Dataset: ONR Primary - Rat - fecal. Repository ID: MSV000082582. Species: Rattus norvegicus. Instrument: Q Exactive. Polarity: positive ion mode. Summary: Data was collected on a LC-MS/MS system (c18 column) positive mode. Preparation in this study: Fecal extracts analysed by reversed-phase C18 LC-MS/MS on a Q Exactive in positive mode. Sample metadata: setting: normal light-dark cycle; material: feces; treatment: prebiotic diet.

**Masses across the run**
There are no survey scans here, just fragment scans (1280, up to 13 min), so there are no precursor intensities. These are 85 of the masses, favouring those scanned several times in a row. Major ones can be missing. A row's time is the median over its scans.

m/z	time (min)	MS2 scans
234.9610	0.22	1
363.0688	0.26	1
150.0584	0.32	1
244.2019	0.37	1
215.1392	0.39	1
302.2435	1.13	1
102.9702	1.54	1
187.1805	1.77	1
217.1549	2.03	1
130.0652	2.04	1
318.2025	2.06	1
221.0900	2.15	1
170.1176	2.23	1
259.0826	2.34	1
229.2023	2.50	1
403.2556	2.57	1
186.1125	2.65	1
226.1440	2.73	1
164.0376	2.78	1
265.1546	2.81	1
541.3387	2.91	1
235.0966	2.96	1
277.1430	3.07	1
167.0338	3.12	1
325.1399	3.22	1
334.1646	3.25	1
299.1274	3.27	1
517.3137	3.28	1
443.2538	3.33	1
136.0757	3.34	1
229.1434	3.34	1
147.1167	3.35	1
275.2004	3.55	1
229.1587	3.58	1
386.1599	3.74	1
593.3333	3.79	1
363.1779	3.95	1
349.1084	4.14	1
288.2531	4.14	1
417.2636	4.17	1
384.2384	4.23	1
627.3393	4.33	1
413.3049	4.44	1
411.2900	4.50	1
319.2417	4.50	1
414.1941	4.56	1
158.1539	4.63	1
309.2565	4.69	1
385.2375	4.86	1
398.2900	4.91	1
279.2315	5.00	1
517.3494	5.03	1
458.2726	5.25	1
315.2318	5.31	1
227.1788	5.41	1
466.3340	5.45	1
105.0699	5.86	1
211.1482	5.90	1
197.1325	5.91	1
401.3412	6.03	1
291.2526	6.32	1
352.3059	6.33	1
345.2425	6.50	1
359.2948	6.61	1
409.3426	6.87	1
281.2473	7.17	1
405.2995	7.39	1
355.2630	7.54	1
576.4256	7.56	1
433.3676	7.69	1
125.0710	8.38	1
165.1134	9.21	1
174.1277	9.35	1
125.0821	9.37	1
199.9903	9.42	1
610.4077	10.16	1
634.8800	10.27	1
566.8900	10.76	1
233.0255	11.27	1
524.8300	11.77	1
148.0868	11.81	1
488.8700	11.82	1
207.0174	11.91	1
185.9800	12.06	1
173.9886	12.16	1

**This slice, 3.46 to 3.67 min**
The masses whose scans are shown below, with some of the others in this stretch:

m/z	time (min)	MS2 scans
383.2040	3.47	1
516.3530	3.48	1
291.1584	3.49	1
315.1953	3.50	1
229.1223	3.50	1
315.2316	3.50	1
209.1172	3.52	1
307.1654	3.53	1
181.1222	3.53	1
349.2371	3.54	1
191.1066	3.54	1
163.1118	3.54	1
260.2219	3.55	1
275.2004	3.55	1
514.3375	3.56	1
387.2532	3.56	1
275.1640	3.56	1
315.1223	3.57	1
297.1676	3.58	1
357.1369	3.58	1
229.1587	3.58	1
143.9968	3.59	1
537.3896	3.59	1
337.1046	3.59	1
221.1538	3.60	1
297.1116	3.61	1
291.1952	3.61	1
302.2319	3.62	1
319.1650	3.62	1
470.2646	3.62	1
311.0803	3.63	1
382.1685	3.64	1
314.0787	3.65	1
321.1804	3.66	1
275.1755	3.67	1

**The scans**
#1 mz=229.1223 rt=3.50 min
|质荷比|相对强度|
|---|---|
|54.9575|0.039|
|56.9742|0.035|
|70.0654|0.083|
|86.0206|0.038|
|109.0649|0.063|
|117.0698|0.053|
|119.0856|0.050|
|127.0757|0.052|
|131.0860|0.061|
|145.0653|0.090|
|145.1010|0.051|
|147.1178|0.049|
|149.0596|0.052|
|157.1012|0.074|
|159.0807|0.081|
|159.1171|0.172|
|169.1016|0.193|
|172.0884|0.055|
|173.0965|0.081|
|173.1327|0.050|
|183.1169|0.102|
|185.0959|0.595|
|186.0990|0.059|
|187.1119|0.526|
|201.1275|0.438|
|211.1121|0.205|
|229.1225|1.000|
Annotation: Level 4: C15H17O2+.
Peak formulas, by exact mass:
  229.1225: C15H17O2+ precursor
  211.1121: C15H15O+
  201.1275: C14H17O+
  187.1119: C13H15O+
  185.0959: C13H13O+
  183.1169: C14H15+
  173.1327: C13H17+
  173.0965: C12H13O+
  169.1016: C13H13+
  159.1171: C12H15+
  159.0807: C11H11O+
  157.1012: C12H13+
  149.0596: C9H9O2+
  147.1178: C11H15+
  145.1010: C11H13+
  145.0653: C10H9O+
  131.0860: C10H11+
  127.0757: C7H11O2+
  119.0856: C9H11+
  117.0698: C9H9+
  109.0649: C7H9O+

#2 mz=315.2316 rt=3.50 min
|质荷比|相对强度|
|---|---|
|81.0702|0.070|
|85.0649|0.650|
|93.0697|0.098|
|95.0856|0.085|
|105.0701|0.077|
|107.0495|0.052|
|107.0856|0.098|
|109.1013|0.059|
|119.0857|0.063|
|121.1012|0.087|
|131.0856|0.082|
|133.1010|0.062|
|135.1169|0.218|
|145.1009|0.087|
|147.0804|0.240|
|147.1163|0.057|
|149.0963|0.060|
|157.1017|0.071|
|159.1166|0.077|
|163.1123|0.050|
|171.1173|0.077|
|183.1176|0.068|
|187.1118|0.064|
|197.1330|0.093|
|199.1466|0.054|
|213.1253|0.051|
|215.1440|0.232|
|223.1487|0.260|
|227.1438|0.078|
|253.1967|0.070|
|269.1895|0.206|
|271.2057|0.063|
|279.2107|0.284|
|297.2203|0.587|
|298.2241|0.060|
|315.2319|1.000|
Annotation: Ion formula C21H31O2+; adduct and structure open. This scan alone may not settle the call.
Peak formulas, by exact mass:
  315.2319: C21H31O2+ precursor
  297.2203: C21H29O+
  279.2107: C21H27+
  271.2057: C19H27O+
  269.1895: C19H25O+
  227.1438: C16H19O+
  215.1440: C15H19O+
  197.1330: C15H17+
  187.1118: C13H15O+
  183.1176: C14H15+
  171.1173: C13H15+
  163.1123: C11H15O+
  159.1166: C12H15+
  157.1017: C12H13+
  149.0963: C10H13O+
  147.1163: C11H15+
  147.0804: C10H11O+
  145.1009: C11H13+
  135.1169: C10H15+
  133.1010: C10H13+
  131.0856: C10H11+
  121.1012: C9H13+
  119.0857: C9H11+
  109.1013: C8H13+
  107.0856: C8H11+
  107.0495: C7H7O+
  105.0701: C8H9+
  95.0856: C7H11+
  93.0697: C7H9+
  85.0649: C5H9O+
  81.0702: C6H9+

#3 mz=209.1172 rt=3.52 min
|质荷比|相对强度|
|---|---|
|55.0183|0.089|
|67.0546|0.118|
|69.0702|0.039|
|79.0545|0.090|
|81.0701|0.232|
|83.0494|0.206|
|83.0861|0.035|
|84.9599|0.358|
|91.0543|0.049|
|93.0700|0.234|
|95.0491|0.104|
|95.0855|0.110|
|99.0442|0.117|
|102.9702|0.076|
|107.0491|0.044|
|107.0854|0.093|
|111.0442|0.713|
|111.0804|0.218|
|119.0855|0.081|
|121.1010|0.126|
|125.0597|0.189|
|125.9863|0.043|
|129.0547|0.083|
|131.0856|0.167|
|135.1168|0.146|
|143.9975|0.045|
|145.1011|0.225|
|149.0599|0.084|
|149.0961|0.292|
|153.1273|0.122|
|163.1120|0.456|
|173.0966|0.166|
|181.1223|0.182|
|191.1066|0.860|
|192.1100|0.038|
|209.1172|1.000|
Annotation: Ion formula C12H17O3+; adduct and structure open.
Peak formulas, by exact mass:
  209.1172: C12H17O3+ precursor
  191.1066: C12H15O2+
  181.1223: C11H17O2+
  173.0966: C12H13O+
  163.1120: C11H15O+
  153.1273: C10H17O+
  149.0961: C10H13O+
  149.0599: C9H9O2+
  145.1011: C11H13+
  135.1168: C10H15+
  131.0856: C10H11+
  129.0547: C6H9O3+
  125.0597: C7H9O2+
  121.1010: C9H13+
  119.0855: C9H11+
  111.0804: C7H11O+
  111.0442: C6H7O2+
  107.0854: C8H11+
  107.0491: C7H7O+
  99.0442: C5H7O2+
  95.0855: C7H11+
  95.0491: C6H7O+
  93.0700: C7H9+
  91.0543: C7H7+
  83.0861: C6H11+
  83.0494: C5H7O+
  81.0701: C6H9+
  79.0545: C6H7+
  69.0702: C5H9+
  67.0546: C5H7+
  55.0183: C3H3O+

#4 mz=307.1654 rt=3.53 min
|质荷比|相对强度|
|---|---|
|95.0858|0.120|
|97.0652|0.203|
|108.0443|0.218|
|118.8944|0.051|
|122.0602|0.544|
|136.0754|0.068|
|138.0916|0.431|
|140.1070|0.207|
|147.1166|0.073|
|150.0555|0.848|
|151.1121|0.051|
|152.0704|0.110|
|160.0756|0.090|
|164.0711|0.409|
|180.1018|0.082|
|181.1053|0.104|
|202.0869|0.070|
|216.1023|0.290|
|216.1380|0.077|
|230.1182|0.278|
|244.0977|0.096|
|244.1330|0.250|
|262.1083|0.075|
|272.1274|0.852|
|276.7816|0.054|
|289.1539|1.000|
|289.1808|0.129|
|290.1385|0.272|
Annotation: Ion formula C16H23N2O4+; adduct and structure open.
Peak formulas, by exact mass:
  290.1385: C16H20NO4+
  289.1539: C16H21N2O3+
  272.1274: C16H18NO3+
  262.1083: C14H16NO4+
  244.1330: C15H18NO2+
  244.0977: C14H14NO3+
  230.1182: C14H16NO2+
  216.1380: C14H18NO+
  216.1023: C13H14NO2+
  202.0869: C12H12NO2+
  180.1018: C10H14NO2+
  164.0711: C9H10NO2+
  160.0756: C10H10NO+
  152.0704: C8H10NO2+
  151.1121: C10H15O+
  150.0555: C8H8NO2+
  147.1166: C11H15+
  140.1070: C8H14NO+
  138.0916: C8H12NO+
  136.0754: C8H10NO+
  122.0602: C7H8NO+
  108.0443: C6H6NO+
  97.0652: C6H9O+
  95.0858: C7H11+

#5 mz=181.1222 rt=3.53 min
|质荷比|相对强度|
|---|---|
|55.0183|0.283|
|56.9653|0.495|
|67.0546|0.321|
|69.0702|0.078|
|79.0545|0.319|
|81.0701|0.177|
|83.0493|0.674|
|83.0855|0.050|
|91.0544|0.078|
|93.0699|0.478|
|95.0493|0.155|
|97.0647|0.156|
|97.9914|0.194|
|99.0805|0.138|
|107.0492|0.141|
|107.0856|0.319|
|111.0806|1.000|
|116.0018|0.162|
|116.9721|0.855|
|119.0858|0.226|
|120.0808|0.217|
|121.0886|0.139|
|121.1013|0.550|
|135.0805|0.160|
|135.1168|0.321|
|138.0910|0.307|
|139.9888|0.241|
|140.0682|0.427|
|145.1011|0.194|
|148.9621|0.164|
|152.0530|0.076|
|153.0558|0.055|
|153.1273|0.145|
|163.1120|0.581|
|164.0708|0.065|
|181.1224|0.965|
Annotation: Precursor loses H2O to 163.1120, 2 H2O to 145.1011, CH2O2 to 135.1168, C2H4O2 to 121.1013. Low-mass fragments fit 163.1120 C11H15O+, 135.1168 C10H15+, 135.0805 C9H11O+, 121.1013 C9H13+, 120.0808 C8H10N+, 119.0858 C9H11+, 111.0806 C7H11O+, 107.0856 C8H11+, 107.0492 C7H7O+, 99.0805 C6H11O+, 97.0647 C6H9O+, 95.0493 C6H7O+, 93.0699 C7H9+, 91.0544 C7H7+, 83.0855 C6H11+, 83.0493 C5H7O+, 81.0701 C6H9+, 79.0545 C6H7+, 69.0702 C5H9+, 67.0546 C5H7+, 55.0183 C3H3O+.

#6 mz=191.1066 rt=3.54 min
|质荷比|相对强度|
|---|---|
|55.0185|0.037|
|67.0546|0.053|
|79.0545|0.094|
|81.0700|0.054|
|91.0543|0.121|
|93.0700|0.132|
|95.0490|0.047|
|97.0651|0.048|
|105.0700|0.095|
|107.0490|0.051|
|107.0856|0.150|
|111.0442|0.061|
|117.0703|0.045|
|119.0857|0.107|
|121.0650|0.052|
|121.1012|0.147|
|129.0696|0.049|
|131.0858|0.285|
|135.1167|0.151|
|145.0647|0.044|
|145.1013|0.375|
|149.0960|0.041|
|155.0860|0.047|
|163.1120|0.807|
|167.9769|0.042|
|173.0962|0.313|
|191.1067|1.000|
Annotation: Ion formula C12H15O2+; adduct and structure open.
Peak formulas, by exact mass:
  191.1067: C12H15O2+ precursor
  173.0962: C12H13O+
  163.1120: C11H15O+
  155.0860: C12H11+
  149.0960: C10H13O+
  145.1013: C11H13+
  145.0647: C10H9O+
  135.1167: C10H15+
  131.0858: C10H11+
  129.0696: C10H9+
  121.1012: C9H13+
  121.0650: C8H9O+
  119.0857: C9H11+
  117.0703: C9H9+
  111.0442: C6H7O2+
  107.0856: C8H11+
  107.0490: C7H7O+
  105.0700: C8H9+
  97.0651: C6H9O+
  95.0490: C6H7O+
  93.0700: C7H9+
  91.0543: C7H7+
  81.0700: C6H9+
  79.0545: C6H7+
  67.0546: C5H7+
  55.0185: C3H3O+

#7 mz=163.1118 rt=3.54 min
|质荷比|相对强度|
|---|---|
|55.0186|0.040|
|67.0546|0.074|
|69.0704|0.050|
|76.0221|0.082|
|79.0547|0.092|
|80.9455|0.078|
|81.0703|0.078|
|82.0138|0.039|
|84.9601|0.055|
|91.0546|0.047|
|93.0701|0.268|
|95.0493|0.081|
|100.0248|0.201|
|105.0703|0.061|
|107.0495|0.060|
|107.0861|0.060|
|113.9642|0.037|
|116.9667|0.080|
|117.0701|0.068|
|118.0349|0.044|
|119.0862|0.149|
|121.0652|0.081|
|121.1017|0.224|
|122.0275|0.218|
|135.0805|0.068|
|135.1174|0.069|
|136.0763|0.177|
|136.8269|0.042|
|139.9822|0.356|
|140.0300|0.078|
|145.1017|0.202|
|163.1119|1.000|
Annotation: Ion formula C11H15O+; adduct and structure open.
Peak formulas, by exact mass:
  163.1119: C11H15O+ precursor
  145.1017: C11H13+
  135.1174: C10H15+
  135.0805: C9H11O+
  121.1017: C9H13+
  121.0652: C8H9O+
  119.0862: C9H11+
  117.0701: C9H9+
  107.0861: C8H11+
  107.0495: C7H7O+
  105.0703: C8H9+
  95.0493: C6H7O+
  93.0701: C7H9+
  91.0546: C7H7+
  81.0703: C6H9+
  79.0547: C6H7+
  69.0704: C5H9+
  67.0546: C5H7+
  55.0186: C3H3O+

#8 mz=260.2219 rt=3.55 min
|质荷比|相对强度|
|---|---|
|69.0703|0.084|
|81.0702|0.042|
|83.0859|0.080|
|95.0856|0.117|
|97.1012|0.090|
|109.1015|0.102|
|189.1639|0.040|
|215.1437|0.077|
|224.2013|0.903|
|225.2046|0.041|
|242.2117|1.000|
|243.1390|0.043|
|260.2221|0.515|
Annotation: Likely formula C14H29NO3 ([M+H]+, ion C14H30NO3+). Likely class: Fatty Acyls.
Peak formulas, by exact mass:
  260.2221: C14H30NO3+ precursor
  242.2117: C14H28NO2+
  224.2013: C14H26NO+
  189.1639: C14H21+
  109.1015: C8H13+
  97.1012: C7H13+
  95.0856: C7H11+
  83.0859: C6H11+
  81.0702: C6H9+
  69.0703: C5H9+

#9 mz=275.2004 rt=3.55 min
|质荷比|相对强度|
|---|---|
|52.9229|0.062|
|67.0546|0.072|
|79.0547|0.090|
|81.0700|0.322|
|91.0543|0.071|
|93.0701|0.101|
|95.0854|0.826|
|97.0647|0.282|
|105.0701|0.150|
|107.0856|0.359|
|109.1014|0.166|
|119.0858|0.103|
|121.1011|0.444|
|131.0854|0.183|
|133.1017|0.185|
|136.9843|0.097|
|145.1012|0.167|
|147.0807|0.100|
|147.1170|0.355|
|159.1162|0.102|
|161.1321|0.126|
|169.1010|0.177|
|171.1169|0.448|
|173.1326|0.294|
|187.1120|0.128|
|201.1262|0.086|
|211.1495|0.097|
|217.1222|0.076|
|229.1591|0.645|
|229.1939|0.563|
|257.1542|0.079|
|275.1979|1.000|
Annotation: Precursor loses C2H6O to 229.1591. Low-mass fragments fit 173.1326 C13H17+, 171.1169 C13H15+, 161.1321 C12H17+, 147.1170 C11H15+, 145.1012 C11H13+, 133.1017 C10H13+, 131.0854 C10H11+, 121.1011 C9H13+, 119.0858 C9H11+, 109.1014 C8H13+, 107.0856 C8H11+, 105.0701 C8H9+, 95.0854 C7H11+, 93.0701 C7H9+, 91.0543 C7H7+, 81.0700 C6H9+, 79.0547 C6H7+, 67.0546 C5H7+.

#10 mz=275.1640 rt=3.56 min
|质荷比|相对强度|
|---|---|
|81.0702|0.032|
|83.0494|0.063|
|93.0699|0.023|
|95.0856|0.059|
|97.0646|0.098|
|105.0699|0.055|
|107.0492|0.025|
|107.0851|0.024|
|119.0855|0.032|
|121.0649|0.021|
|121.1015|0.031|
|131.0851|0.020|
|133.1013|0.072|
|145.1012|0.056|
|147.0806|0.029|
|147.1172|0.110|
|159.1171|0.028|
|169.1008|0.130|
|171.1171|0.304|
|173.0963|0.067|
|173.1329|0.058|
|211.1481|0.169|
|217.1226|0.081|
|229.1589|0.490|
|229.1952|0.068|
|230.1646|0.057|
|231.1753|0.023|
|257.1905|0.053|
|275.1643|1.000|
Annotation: Ion formula C17H23O3+; adduct and structure open.
Peak formulas, by exact mass:
  275.1643: C17H23O3+ precursor
  231.1753: C16H23O+
  229.1589: C16H21O+
  217.1226: C14H17O2+
  211.1481: C16H19+
  173.1329: C13H17+
  173.0963: C12H13O+
  171.1171: C13H15+
  169.1008: C13H13+
  159.1171: C12H15+
  147.1172: C11H15+
  147.0806: C10H11O+
  145.1012: C11H13+
  133.1013: C10H13+
  131.0851: C10H11+
  121.1015: C9H13+
  121.0649: C8H9O+
  119.0855: C9H11+
  107.0851: C8H11+
  107.0492: C7H7O+
  105.0699: C8H9+
  97.0646: C6H9O+
  95.0856: C7H11+
  93.0699: C7H9+
  83.0494: C5H7O+
  81.0702: C6H9+

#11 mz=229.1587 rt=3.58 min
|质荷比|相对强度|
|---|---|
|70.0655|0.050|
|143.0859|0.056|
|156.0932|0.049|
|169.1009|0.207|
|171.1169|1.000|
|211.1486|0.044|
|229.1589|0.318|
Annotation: Ion formula C16H21O+; adduct and structure open. Possibly formed in the source.
Peak formulas, by exact mass:
  229.1589: C16H21O+ precursor
  211.1486: C16H19+
  171.1169: C13H15+
  169.1009: C13H13+
  143.0859: C11H11+

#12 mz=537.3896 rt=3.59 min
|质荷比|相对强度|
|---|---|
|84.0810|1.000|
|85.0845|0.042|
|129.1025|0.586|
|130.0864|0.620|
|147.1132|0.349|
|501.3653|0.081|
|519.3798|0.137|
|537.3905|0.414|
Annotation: Likely formula C30H52N2O6 ([M+H]+, ion C30H53N2O6+).
Peak formulas, by exact mass:
  537.3905: C30H53N2O6+ precursor
  519.3798: C30H51N2O5+
  147.1132: C6H15N2O2+
  130.0864: C6H12NO2+
  129.1025: C6H13N2O+
  84.0810: C5H10N+
Candidates for C30H52N2O6 [M+H]+, with the chance of each:
  0.07 Lys-bMCA, CC(CCC(=O)NC(CCCCN)C(=O)O)C1CCC2C3C(O)C(O)C4CC(O)CCC4(C)C3CCC12C (in silico)
  0.05 Lys-CA, CC(CCC(=O)NC(CCCCN)C(=O)O)C1CCC2C3C(O)CC4CC(O)CCC4(C)C3CC(O)C12C
  0.88 something else

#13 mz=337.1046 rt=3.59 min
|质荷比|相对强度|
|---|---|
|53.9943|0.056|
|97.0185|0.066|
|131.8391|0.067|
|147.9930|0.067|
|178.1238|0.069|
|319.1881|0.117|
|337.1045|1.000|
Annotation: Ion formula C18H18NaO5+; adduct and structure open. This ion alone may not settle the call.

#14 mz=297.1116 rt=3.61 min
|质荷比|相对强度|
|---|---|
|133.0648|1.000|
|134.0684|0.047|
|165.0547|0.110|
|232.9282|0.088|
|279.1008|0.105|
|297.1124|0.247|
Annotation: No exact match. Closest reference: Enterolactone, O=C1OCC(Cc2cccc(O)c2)C1Cc1cccc(O)c1 ([M+H-H2O]+ 281.1172), shifted by +15.9949 (+O). That gives C18H17O4+. Reads as an extra oxygen (hydroxylated or oxidized form). Treat the relationship as a lead only.
Peak formulas, by exact mass:
  297.1124: C18H17O4+ precursor
  279.1008: C18H15O3+
  165.0547: C9H9O3+
  133.0648: C9H9O+

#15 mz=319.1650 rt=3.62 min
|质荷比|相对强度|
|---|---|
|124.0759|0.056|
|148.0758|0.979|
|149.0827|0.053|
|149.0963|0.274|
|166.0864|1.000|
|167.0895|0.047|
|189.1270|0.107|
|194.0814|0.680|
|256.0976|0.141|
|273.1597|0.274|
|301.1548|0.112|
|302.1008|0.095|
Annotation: Likely formula C17H22N2O4 ([M+H]+, ion C17H23N2O4+).
Peak formulas, by exact mass:
  301.1548: C17H21N2O3+
  273.1597: C16H21N2O2+
  256.0976: C15H14NO3+
  194.0814: C10H12NO3+
  189.1270: C13H17O+
  166.0864: C9H12NO2+
  149.0963: C10H13O+
  148.0758: C9H10NO+
  124.0759: C7H10NO+

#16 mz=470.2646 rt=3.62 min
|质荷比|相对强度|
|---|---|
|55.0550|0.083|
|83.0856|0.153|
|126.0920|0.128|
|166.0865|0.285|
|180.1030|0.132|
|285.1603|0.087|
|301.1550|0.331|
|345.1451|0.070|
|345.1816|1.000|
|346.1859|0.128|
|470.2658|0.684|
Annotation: Ion formula C26H36N3O5+; adduct and structure open. Possibly formed in the source.
Peak formulas, by exact mass:
  470.2658: C26H36N3O5+ precursor
  345.1816: C19H25N2O4+
  345.1451: C18H21N2O5+
  301.1550: C17H21N2O3+
  285.1603: C17H21N2O2+
  180.1030: C10H14NO2+
  166.0865: C9H12NO2+
  126.0920: C7H12NO+
  83.0856: C6H11+
  55.0550: C4H7+

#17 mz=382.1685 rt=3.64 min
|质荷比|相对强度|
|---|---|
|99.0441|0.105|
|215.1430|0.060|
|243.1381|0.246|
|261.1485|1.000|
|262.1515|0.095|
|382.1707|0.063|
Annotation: Best ion formula, uncertain: C19H28NO5S+.
Peak formulas, by exact mass:
  382.1707: C19H28NO5S+ precursor
  261.1485: C16H21O3+
  243.1381: C16H19O2+
  215.1430: C15H19O+
  99.0441: C5H7O2+

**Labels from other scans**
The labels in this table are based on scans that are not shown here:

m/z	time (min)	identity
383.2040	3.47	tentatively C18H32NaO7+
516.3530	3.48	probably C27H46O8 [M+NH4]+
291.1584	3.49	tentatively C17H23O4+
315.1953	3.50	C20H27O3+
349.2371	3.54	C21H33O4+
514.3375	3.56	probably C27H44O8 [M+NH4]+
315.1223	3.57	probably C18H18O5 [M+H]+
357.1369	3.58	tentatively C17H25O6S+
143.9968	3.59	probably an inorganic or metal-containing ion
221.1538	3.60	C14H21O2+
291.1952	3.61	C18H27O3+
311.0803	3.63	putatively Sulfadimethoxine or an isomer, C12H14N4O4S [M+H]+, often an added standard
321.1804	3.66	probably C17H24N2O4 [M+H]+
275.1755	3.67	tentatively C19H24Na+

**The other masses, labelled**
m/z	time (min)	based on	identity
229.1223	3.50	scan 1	C15H17O2+
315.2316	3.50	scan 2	probably C21H31O2+
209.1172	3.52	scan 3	C12H17O3+
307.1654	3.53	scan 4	C16H23N2O4+
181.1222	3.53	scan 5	unassigned
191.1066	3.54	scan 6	C12H15O2+
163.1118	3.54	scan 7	C11H15O+
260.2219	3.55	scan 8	probably C14H29NO3 [M+H]+
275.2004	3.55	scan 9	unassigned
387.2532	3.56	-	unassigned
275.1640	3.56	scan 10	C17H23O3+
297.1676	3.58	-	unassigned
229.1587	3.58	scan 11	C16H21O+
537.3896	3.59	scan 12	probably C30H52N2O6 [M+H]+
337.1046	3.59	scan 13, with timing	probably [M+Na]+ of the molecule that gives 315.1223 (C18H18O5)
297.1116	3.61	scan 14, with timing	probably [M+H-H2O]+ of the molecule that gives 315.1223 (C18H18O5)
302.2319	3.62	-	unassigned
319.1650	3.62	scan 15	probably C17H22N2O4 [M+H]+
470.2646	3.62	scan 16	probably C26H36N3O5+
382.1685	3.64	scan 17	tentatively C19H28NO5S+
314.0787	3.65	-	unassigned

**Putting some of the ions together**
- At 3.57 min, 3 masses probably come from one molecule, C18H18O5: 315.1223 [M+H]+, 337.1046 [M+Na]+ and 297.1116 [M+H-H2O]+.